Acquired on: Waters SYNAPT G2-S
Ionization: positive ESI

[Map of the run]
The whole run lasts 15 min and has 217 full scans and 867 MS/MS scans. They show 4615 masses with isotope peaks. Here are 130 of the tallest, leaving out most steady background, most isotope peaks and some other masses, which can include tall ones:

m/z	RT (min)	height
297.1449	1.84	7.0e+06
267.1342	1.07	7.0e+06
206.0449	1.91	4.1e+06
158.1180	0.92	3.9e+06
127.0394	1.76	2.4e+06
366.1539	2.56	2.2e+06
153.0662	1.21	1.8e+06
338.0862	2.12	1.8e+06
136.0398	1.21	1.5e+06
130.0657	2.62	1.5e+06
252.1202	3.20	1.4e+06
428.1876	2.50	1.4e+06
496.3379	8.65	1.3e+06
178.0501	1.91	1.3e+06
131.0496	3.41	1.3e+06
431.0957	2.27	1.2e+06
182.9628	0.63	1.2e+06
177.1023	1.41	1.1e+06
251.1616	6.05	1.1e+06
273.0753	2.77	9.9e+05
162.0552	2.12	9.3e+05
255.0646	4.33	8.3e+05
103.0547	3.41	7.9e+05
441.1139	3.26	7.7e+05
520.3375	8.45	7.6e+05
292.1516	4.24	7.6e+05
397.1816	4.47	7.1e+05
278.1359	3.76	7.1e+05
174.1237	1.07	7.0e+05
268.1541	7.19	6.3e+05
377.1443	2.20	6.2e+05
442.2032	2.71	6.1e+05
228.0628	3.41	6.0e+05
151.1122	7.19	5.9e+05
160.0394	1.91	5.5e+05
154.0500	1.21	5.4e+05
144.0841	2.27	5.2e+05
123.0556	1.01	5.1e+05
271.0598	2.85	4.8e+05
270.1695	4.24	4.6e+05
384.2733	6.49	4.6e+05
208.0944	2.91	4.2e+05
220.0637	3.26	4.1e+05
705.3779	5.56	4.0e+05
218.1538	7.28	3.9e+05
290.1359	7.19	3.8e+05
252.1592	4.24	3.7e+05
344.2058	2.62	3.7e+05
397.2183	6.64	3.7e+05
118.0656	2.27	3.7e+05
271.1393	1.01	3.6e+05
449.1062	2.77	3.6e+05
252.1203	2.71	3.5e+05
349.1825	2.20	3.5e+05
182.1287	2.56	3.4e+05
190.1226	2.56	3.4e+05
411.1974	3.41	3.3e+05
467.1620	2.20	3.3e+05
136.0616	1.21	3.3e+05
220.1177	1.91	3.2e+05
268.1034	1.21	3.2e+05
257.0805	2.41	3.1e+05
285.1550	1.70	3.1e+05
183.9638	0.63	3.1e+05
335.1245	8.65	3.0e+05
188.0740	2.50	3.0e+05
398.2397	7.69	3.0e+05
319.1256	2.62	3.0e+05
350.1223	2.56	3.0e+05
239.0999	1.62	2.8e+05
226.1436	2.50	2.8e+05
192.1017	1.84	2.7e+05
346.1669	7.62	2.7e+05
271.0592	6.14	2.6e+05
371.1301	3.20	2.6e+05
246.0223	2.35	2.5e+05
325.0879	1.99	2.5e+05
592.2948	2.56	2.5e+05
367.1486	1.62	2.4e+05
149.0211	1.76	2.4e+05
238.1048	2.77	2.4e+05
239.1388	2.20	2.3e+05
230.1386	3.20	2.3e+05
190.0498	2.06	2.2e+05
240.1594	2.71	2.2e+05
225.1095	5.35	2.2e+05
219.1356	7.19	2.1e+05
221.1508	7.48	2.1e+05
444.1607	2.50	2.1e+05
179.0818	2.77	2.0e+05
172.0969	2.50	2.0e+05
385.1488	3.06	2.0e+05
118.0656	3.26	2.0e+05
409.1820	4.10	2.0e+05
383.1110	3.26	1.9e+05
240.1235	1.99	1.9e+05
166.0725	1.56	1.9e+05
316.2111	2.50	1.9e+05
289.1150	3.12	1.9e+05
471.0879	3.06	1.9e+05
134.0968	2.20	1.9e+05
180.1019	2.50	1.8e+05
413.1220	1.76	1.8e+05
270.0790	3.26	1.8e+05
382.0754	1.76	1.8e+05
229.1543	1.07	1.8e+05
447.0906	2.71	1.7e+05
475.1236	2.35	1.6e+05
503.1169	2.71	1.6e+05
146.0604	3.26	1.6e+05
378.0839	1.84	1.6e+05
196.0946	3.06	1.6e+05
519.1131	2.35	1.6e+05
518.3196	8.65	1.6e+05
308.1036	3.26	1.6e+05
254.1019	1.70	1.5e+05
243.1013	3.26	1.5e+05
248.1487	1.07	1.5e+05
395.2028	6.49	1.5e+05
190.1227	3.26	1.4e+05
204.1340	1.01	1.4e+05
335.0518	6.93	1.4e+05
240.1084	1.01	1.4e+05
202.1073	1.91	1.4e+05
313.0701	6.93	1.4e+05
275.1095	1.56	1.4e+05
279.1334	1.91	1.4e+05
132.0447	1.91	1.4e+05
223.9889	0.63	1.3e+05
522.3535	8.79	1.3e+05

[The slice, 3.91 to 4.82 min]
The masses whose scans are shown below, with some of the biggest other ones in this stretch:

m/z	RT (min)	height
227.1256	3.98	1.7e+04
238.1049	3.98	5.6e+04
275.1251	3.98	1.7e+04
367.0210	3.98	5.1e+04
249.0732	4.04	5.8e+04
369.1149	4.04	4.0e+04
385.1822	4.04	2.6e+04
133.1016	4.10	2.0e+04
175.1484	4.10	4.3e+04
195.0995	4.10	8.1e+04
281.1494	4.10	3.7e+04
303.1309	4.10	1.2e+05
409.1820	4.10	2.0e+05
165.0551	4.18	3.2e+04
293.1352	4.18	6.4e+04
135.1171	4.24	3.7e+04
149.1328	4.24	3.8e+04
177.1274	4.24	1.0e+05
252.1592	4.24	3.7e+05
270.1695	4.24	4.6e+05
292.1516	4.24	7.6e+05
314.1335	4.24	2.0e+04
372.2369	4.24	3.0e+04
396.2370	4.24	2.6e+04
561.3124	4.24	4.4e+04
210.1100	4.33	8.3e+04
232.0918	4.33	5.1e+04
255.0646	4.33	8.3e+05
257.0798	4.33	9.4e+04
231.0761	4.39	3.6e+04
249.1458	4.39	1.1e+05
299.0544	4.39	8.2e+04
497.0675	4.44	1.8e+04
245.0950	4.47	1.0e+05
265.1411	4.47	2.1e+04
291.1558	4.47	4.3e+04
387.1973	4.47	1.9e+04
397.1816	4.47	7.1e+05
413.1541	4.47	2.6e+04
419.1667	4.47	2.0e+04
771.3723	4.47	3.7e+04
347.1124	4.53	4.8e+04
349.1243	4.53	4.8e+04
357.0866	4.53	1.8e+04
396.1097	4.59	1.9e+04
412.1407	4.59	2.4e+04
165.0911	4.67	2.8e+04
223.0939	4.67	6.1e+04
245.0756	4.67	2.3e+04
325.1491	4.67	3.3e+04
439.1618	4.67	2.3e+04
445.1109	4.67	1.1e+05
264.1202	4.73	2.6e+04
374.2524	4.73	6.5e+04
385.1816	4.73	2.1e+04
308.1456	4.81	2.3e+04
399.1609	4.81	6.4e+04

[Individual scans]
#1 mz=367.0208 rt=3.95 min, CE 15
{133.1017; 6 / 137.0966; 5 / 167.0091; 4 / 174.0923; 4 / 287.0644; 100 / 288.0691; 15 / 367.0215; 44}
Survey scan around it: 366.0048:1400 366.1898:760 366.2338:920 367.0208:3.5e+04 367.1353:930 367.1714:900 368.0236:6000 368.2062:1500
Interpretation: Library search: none. No formula scored well. Mass differences fit SO3 to 287.0644. By mass alone: 133.1017 C10H13+.

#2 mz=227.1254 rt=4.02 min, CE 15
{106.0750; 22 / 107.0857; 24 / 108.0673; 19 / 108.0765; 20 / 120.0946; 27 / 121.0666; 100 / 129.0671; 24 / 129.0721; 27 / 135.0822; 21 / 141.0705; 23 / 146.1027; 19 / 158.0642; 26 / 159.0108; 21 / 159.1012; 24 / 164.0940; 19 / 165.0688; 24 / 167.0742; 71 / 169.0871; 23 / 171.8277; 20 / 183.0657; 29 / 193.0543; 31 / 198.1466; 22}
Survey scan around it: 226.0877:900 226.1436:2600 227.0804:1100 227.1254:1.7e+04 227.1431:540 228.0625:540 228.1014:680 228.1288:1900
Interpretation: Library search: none. No formula scored well.

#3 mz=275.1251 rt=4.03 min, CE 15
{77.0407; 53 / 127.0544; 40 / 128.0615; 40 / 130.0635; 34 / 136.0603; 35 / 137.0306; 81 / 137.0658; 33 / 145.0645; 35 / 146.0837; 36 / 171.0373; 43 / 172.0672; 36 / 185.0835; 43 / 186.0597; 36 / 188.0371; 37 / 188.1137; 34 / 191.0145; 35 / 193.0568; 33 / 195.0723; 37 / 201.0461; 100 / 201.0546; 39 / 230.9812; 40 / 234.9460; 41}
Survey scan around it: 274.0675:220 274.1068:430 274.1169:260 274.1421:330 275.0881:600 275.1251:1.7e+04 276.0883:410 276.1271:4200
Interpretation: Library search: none. No formula scored well. Mass differences fit C5H7NO3 to 146.0837.

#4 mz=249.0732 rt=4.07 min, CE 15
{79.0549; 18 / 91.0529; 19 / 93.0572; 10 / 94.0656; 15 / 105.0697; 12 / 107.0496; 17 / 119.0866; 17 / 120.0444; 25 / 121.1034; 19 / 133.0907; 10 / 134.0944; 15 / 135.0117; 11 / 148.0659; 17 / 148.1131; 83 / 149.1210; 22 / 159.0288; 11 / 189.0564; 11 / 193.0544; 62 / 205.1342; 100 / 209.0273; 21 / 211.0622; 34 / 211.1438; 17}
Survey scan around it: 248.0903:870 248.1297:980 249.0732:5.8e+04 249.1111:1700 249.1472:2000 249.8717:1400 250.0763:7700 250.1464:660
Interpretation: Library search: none. No formula scored well. By mass alone: 119.0866 C9H11+, 94.0656 C6H8N+, 79.0549 C6H7+.

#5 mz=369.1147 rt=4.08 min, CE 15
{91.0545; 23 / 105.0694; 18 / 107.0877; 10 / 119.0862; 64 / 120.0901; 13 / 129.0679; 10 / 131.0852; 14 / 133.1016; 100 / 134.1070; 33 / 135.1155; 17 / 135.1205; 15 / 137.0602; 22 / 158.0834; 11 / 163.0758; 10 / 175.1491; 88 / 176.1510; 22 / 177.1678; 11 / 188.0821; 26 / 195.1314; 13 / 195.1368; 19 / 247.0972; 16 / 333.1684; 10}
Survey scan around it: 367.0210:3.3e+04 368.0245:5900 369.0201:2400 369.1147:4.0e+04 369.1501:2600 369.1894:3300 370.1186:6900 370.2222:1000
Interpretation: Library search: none. Formula candidates: C15H22NaO9+, score 0.13. By mass alone: 133.1016 C10H13+, 119.0862 C9H11+, 91.0545 C7H7+. Commonly read as 91.0545 (benzyl or tropylium), though other structures fit.

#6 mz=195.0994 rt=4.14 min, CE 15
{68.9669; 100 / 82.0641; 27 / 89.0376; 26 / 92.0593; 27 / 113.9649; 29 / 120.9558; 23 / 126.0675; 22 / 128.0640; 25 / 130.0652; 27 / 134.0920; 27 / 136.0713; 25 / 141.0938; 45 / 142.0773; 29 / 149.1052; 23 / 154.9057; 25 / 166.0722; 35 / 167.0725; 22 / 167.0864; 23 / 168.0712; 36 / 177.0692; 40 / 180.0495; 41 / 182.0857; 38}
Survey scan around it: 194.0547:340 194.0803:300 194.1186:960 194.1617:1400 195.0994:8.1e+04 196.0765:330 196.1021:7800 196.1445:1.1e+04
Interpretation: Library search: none. No formula scored well.

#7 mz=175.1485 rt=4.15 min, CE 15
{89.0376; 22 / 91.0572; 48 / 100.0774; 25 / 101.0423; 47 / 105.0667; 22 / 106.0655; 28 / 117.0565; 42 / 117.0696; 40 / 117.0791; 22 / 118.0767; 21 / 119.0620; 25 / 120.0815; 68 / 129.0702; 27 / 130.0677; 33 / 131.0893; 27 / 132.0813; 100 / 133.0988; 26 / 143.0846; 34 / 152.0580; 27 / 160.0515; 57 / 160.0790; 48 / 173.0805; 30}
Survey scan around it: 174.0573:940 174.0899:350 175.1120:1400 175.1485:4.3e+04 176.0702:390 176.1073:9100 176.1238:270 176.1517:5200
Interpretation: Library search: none. No formula scored well.

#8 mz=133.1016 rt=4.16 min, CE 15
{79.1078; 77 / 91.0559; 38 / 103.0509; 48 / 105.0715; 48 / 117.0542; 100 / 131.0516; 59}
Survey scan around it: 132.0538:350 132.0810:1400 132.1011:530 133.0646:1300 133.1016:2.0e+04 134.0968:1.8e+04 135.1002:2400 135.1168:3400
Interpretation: Composition C10H13+; not identified further. May be an in-source fragment. Much of the strong signal is not assigned to this ion.

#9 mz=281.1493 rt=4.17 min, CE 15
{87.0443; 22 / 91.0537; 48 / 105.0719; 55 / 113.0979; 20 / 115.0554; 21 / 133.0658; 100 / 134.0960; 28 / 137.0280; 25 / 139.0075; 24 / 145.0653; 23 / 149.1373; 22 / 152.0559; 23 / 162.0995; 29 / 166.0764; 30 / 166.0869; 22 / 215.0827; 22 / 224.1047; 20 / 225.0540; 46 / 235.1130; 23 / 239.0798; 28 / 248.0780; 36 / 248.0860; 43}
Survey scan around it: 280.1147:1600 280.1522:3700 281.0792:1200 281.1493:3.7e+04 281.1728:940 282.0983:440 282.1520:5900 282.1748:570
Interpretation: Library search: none. No formula scored well. By mass alone: 87.0443 C4H7O2+.

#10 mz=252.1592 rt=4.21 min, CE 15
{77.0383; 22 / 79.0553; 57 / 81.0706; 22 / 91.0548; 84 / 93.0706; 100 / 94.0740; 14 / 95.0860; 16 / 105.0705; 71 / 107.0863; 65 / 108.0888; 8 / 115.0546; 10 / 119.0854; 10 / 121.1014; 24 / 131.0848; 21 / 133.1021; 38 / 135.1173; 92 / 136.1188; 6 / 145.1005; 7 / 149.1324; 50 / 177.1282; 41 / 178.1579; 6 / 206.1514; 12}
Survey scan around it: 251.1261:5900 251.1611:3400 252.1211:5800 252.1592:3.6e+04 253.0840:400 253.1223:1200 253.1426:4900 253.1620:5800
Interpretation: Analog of 3a-hydroxy-3,5a,9-trimethyl-2H,3H,3aH,4H,5H,5aH,6H,7H,8H,9bH-naphtho[1,2-b]furan-2-one (CC1=C2C3OC(=O)C(C)C3(O)CCC2(C)CCC1); mass difference +0.9952, +N -CH. 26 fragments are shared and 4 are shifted. So [M+H]+ of C14H21NO3. The scaffold is a hypothesis.
Peak formulas, by exact mass: m/z 77.0383 C6H5+ | m/z 79.0553 C6H7+ | m/z 81.0706 C6H9+ | m/z 91.0548 C7H7+ | m/z 93.0706 C7H9+ | m/z 95.0860 C7H11+ | m/z 105.0705 C8H9+ | m/z 107.0863 C8H11+ | m/z 115.0546 C9H7+ | m/z 119.0854 C9H11+ | m/z 121.1014 C9H13+ | m/z 131.0848 C10H11+ | m/z 133.1021 C10H13+ | m/z 135.1173 C10H15+ | m/z 145.1005 C11H13+ | m/z 149.1324 C11H17+ | m/z 177.1282 C12H17O+ | m/z 178.1579 C12H20N+

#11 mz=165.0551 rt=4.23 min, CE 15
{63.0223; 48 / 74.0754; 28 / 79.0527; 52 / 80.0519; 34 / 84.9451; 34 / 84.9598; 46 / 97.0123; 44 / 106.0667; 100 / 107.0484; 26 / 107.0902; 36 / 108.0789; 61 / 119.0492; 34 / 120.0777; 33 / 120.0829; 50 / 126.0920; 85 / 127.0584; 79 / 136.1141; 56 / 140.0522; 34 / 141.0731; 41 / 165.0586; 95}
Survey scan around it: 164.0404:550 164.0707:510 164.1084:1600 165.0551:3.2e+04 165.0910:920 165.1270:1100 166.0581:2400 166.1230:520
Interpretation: Tentative composition C9H9O3+. May be an in-source fragment. Much of the strong signal is not assigned to this ion.

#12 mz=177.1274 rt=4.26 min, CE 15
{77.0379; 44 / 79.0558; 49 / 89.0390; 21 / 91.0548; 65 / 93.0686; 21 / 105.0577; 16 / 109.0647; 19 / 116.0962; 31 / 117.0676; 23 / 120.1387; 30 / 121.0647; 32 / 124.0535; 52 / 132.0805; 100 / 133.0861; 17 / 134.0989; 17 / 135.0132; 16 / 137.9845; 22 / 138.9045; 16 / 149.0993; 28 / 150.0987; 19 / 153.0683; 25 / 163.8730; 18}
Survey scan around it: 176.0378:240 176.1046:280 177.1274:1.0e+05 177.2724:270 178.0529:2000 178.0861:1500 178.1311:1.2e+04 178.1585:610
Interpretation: Appears at about the same time as scan 10, which has this ion among its fragments, so it may be a piece formed before the scan. Without that clue: Tentative composition C12H17O+. Much of the strong signal is not assigned to this ion.

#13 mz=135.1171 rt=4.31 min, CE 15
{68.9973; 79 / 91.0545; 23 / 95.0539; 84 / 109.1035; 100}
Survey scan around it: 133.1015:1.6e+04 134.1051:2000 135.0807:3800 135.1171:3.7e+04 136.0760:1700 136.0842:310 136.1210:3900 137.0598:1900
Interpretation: Appears at about the same time as scan 10, which has this ion among its fragments, so it may be a piece broken off in the ion source. Without that clue: Tentative composition C10H15+. Much of the strong signal is not assigned to this ion.

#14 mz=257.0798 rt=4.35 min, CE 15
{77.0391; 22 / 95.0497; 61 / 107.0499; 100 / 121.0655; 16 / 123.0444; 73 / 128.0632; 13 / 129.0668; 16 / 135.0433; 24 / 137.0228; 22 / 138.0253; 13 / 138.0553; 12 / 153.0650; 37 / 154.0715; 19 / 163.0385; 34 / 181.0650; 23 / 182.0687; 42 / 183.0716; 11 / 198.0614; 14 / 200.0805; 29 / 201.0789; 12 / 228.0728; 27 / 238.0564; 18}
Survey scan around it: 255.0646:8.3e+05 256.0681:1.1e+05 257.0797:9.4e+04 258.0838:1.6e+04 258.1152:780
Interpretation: C15H13O4+; most likely C15H12O4 as [M+H]+. No structure assigned.
Peak formulas, by exact mass: m/z 77.0391 C6H5+ | m/z 95.0497 C6H7O+ | m/z 107.0499 C7H7O+ | m/z 121.0655 C8H9O+ | m/z 123.0444 C7H7O2+ | m/z 135.0433 C8H7O2+ | m/z 137.0228 C7H5O3+ | m/z 163.0385 C9H7O3+ | m/z 181.0650 C13H9O+
Candidates for C15H12O4 [M+H]+, with the chance of each: 41% Dihydrodaidzein, O=C1c2ccc(O)cc2OCC1c1ccc(O)cc1 | 8% 6-hydroxy-3-(4-hydroxyphenyl)-2,3-dihydrochromen-4-one, O=C1c2cc(O)ccc2OCC1c1ccc(O)cc1 | 6% 5-hydroxy-3-(4-hydroxyphenyl)-2,3-dihydrochromen-4-one, O=C1c2c(O)cccc2OCC1c1ccc(O)cc1 | 45% something else

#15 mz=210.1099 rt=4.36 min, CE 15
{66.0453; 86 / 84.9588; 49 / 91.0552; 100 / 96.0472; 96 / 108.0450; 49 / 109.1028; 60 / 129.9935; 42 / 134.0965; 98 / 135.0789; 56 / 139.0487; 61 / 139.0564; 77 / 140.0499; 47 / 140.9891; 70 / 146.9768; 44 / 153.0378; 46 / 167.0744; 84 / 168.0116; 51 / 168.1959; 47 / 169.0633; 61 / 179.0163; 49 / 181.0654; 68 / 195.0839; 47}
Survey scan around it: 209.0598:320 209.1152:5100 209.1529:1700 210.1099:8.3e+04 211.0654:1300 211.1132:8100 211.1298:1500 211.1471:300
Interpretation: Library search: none. No formula scored well. Mass differences fit C2H5NO2 to 135.0789. By mass alone: 109.1028 C8H13+.

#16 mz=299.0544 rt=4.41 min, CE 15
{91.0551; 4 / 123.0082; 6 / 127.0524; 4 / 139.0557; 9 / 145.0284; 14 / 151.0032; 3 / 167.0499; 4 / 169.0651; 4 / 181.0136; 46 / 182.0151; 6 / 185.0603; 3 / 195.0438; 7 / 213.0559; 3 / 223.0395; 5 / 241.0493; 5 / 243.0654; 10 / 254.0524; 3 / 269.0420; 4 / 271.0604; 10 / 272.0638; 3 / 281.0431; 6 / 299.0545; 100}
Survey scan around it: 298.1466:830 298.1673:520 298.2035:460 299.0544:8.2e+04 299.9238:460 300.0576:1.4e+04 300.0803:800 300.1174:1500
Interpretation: Composition C16H11O6+; not identified further.
Peak formulas, by exact mass: m/z 139.0557 C11H7+ | m/z 145.0284 C9H5O2+ | m/z 167.0499 C12H7O+ | m/z 169.0651 C12H9O+ | m/z 181.0136 C8H5O5+ | m/z 185.0603 C12H9O2+ | m/z 195.0438 C13H7O2+ | m/z 213.0559 C13H9O3+ | m/z 241.0493 C14H9O4+ | m/z 243.0654 C14H11O4+ | m/z 271.0604 C15H11O5+ | m/z 281.0431 C16H9O5+ | m/z 299.0545 C16H11O6+ precursor

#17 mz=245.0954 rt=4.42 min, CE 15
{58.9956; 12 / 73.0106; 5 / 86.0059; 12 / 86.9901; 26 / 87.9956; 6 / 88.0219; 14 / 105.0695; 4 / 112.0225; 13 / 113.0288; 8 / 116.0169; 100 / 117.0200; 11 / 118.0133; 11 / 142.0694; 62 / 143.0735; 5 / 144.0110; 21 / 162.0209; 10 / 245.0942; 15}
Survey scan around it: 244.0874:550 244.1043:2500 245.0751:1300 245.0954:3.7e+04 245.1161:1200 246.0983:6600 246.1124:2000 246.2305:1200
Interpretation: Tentative composition C10H17N2O3S+.
Peak formulas, by exact mass: m/z 58.9956 C2H3S+ | m/z 73.0106 C3H5S+ | m/z 86.0059 C3H4NS+ | m/z 86.9901 C3H3OS+ | m/z 88.0219 C3H6NS+ | m/z 105.0695 C8H9+ | m/z 112.0225 C5H6NS+ | m/z 116.0169 C4H6NOS+ | m/z 142.0694 C7H12NS+ | m/z 144.0110 C5H6NO2S+ | m/z 162.0209 C5H8NO3S+ | m/z 245.0942 C10H17N2O3S+ precursor
Candidates for C10H16N2O3S [M+H]+, with the chance of each: 12% CCC(C)C1=NC(C(=O)NCC(=O)O)CS1 (in silico) | 88% something else

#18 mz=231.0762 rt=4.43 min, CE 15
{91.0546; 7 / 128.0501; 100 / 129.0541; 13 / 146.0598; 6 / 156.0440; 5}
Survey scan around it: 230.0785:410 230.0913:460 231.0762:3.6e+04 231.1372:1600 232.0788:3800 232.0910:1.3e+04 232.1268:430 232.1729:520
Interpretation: C12H11N2O3+; most likely C12H10N2O3 as [M+H]+. No structure assigned.
Peak formulas, by exact mass: m/z 91.0546 C7H7+ | m/z 128.0501 C9H6N+ | m/z 146.0598 C9H8NO+ | m/z 156.0440 C10H6NO+
Candidates for C12H10N2O3 [M+H]+, with the chance of each: 29% 2-(quinoline-2-carbonylamino)acetic acid, O=C(O)CNC(=O)c1ccc2ccccc2n1 | 71% something else

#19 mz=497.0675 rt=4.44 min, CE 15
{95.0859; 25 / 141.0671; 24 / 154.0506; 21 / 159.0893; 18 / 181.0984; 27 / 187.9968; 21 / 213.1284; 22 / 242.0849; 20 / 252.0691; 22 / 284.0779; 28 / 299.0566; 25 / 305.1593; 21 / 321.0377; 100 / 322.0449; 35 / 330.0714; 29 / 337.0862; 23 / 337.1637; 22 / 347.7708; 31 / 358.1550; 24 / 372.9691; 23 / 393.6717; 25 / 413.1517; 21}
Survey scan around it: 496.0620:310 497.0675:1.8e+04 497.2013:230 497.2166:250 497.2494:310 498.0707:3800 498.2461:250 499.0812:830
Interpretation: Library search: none. No formula scored well. Mass differences fit C6H8O6 to 321.0377. By mass alone: 95.0859 C7H11+.

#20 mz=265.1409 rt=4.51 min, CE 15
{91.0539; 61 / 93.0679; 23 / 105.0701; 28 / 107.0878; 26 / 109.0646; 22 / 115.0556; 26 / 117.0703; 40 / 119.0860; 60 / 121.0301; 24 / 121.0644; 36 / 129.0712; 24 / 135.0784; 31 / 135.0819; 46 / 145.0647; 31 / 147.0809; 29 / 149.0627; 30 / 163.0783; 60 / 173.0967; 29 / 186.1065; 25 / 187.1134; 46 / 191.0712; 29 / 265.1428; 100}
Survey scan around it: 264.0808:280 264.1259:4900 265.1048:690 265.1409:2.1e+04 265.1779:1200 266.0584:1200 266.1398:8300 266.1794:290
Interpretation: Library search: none. No formula scored well.

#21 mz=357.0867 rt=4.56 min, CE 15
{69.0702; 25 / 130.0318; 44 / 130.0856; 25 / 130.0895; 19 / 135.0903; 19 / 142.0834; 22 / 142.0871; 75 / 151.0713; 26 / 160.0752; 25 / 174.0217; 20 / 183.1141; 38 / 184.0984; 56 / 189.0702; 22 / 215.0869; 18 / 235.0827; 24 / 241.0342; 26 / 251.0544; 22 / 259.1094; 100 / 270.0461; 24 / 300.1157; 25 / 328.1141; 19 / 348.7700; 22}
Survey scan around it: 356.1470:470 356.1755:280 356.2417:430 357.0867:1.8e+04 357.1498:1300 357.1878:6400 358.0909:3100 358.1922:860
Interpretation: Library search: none. No formula scored well. Mass differences fit H3PO4 to 259.1094. By mass alone: 69.0702 C5H9+.

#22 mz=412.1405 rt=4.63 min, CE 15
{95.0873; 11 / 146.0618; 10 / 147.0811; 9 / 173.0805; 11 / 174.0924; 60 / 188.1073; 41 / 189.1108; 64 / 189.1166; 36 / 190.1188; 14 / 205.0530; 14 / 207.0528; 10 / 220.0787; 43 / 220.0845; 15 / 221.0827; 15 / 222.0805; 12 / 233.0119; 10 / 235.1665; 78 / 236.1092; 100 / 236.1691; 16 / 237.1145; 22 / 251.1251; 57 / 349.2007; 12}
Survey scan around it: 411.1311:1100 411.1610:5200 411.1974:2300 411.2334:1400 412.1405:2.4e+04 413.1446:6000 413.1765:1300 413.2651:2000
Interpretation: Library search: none. No formula scored well. Mass differences fit C6H8O6 to 236.1092.

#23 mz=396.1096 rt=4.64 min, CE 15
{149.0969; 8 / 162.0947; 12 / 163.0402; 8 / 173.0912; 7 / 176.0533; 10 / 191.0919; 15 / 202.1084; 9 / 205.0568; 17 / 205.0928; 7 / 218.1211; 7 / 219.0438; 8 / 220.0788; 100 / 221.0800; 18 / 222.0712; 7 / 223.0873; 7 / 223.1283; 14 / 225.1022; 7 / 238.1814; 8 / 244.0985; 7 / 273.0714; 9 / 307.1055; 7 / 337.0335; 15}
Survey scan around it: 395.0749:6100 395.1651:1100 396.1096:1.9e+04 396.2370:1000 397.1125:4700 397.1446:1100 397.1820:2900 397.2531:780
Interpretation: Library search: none. No formula scored well. Mass differences fit C3H9N to 337.0335, C6H8O6 to 220.0788.

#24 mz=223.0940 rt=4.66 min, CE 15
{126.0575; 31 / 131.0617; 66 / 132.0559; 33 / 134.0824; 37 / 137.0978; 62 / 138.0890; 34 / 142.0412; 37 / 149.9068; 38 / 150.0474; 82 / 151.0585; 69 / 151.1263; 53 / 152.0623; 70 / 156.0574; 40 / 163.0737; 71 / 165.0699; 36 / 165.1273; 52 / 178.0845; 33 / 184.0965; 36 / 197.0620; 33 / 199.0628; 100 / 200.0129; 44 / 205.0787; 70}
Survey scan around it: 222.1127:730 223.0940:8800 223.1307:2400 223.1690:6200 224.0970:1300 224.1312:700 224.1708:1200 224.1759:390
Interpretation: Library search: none. No formula scored well. Mass differences fit C2H4O2 to 163.0737. The spectrum may be mixed.

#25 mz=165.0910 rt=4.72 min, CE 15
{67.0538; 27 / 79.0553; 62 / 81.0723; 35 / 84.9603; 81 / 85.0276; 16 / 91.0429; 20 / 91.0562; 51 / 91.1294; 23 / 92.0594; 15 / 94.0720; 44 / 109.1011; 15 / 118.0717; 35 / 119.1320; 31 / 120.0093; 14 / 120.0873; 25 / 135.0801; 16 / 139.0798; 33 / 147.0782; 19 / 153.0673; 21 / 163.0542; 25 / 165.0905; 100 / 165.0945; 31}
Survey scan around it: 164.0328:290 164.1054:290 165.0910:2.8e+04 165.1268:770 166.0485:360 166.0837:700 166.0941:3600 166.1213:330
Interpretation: Composition C10H13O2+; not identified further. Much of the strong signal is not assigned to this ion.

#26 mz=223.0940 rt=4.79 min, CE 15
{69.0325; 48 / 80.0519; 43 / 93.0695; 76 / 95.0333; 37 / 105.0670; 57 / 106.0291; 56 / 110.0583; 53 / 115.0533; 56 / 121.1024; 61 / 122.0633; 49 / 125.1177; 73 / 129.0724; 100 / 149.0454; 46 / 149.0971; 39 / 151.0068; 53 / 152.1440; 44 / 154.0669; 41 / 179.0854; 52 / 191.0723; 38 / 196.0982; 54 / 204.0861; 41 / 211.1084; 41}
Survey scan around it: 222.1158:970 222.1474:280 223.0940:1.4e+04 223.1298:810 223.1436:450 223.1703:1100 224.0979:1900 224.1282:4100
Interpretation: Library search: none. No formula scored well. Mass differences fit H3PO4 to 125.1177. By mass alone: 121.1024 C9H13+.

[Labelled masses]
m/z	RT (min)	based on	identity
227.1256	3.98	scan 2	no label
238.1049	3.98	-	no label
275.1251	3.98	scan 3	no label
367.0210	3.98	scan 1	no label
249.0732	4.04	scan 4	no label
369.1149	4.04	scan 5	no label
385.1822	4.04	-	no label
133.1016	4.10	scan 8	probably C10H13+ (the spectrum may be mixed)
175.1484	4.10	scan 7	no label
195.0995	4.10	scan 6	no label
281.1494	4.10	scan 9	no label
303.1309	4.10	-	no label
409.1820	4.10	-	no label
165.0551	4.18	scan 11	tentatively C9H9O3+ (the spectrum may be mixed)
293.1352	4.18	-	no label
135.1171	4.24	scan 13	tentatively C10H15+ (the spectrum may be mixed)
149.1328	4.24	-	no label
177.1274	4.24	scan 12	tentatively C12H17O+ (the spectrum may be mixed)
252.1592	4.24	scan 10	probably C14H21NO3 [M+H]+
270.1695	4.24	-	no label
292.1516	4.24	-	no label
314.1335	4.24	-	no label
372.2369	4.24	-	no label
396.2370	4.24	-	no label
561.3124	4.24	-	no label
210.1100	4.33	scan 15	no label
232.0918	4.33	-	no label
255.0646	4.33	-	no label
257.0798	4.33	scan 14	probably C15H12O4 [M+H]+
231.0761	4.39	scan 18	probably C12H10N2O3 [M+H]+
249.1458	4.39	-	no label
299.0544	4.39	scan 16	C16H11O6+
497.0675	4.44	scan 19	no label
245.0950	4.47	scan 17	tentatively C10H17N2O3S+
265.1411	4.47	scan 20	no label
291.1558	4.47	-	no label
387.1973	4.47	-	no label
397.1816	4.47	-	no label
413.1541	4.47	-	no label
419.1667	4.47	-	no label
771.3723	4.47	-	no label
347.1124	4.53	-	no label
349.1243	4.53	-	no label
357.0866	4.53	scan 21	no label
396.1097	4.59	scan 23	no label
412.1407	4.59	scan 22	no label
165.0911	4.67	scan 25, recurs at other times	probably C10H13O2+ (the spectrum may be mixed) (perhaps background, or a peak's tail)
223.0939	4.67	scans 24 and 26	no label
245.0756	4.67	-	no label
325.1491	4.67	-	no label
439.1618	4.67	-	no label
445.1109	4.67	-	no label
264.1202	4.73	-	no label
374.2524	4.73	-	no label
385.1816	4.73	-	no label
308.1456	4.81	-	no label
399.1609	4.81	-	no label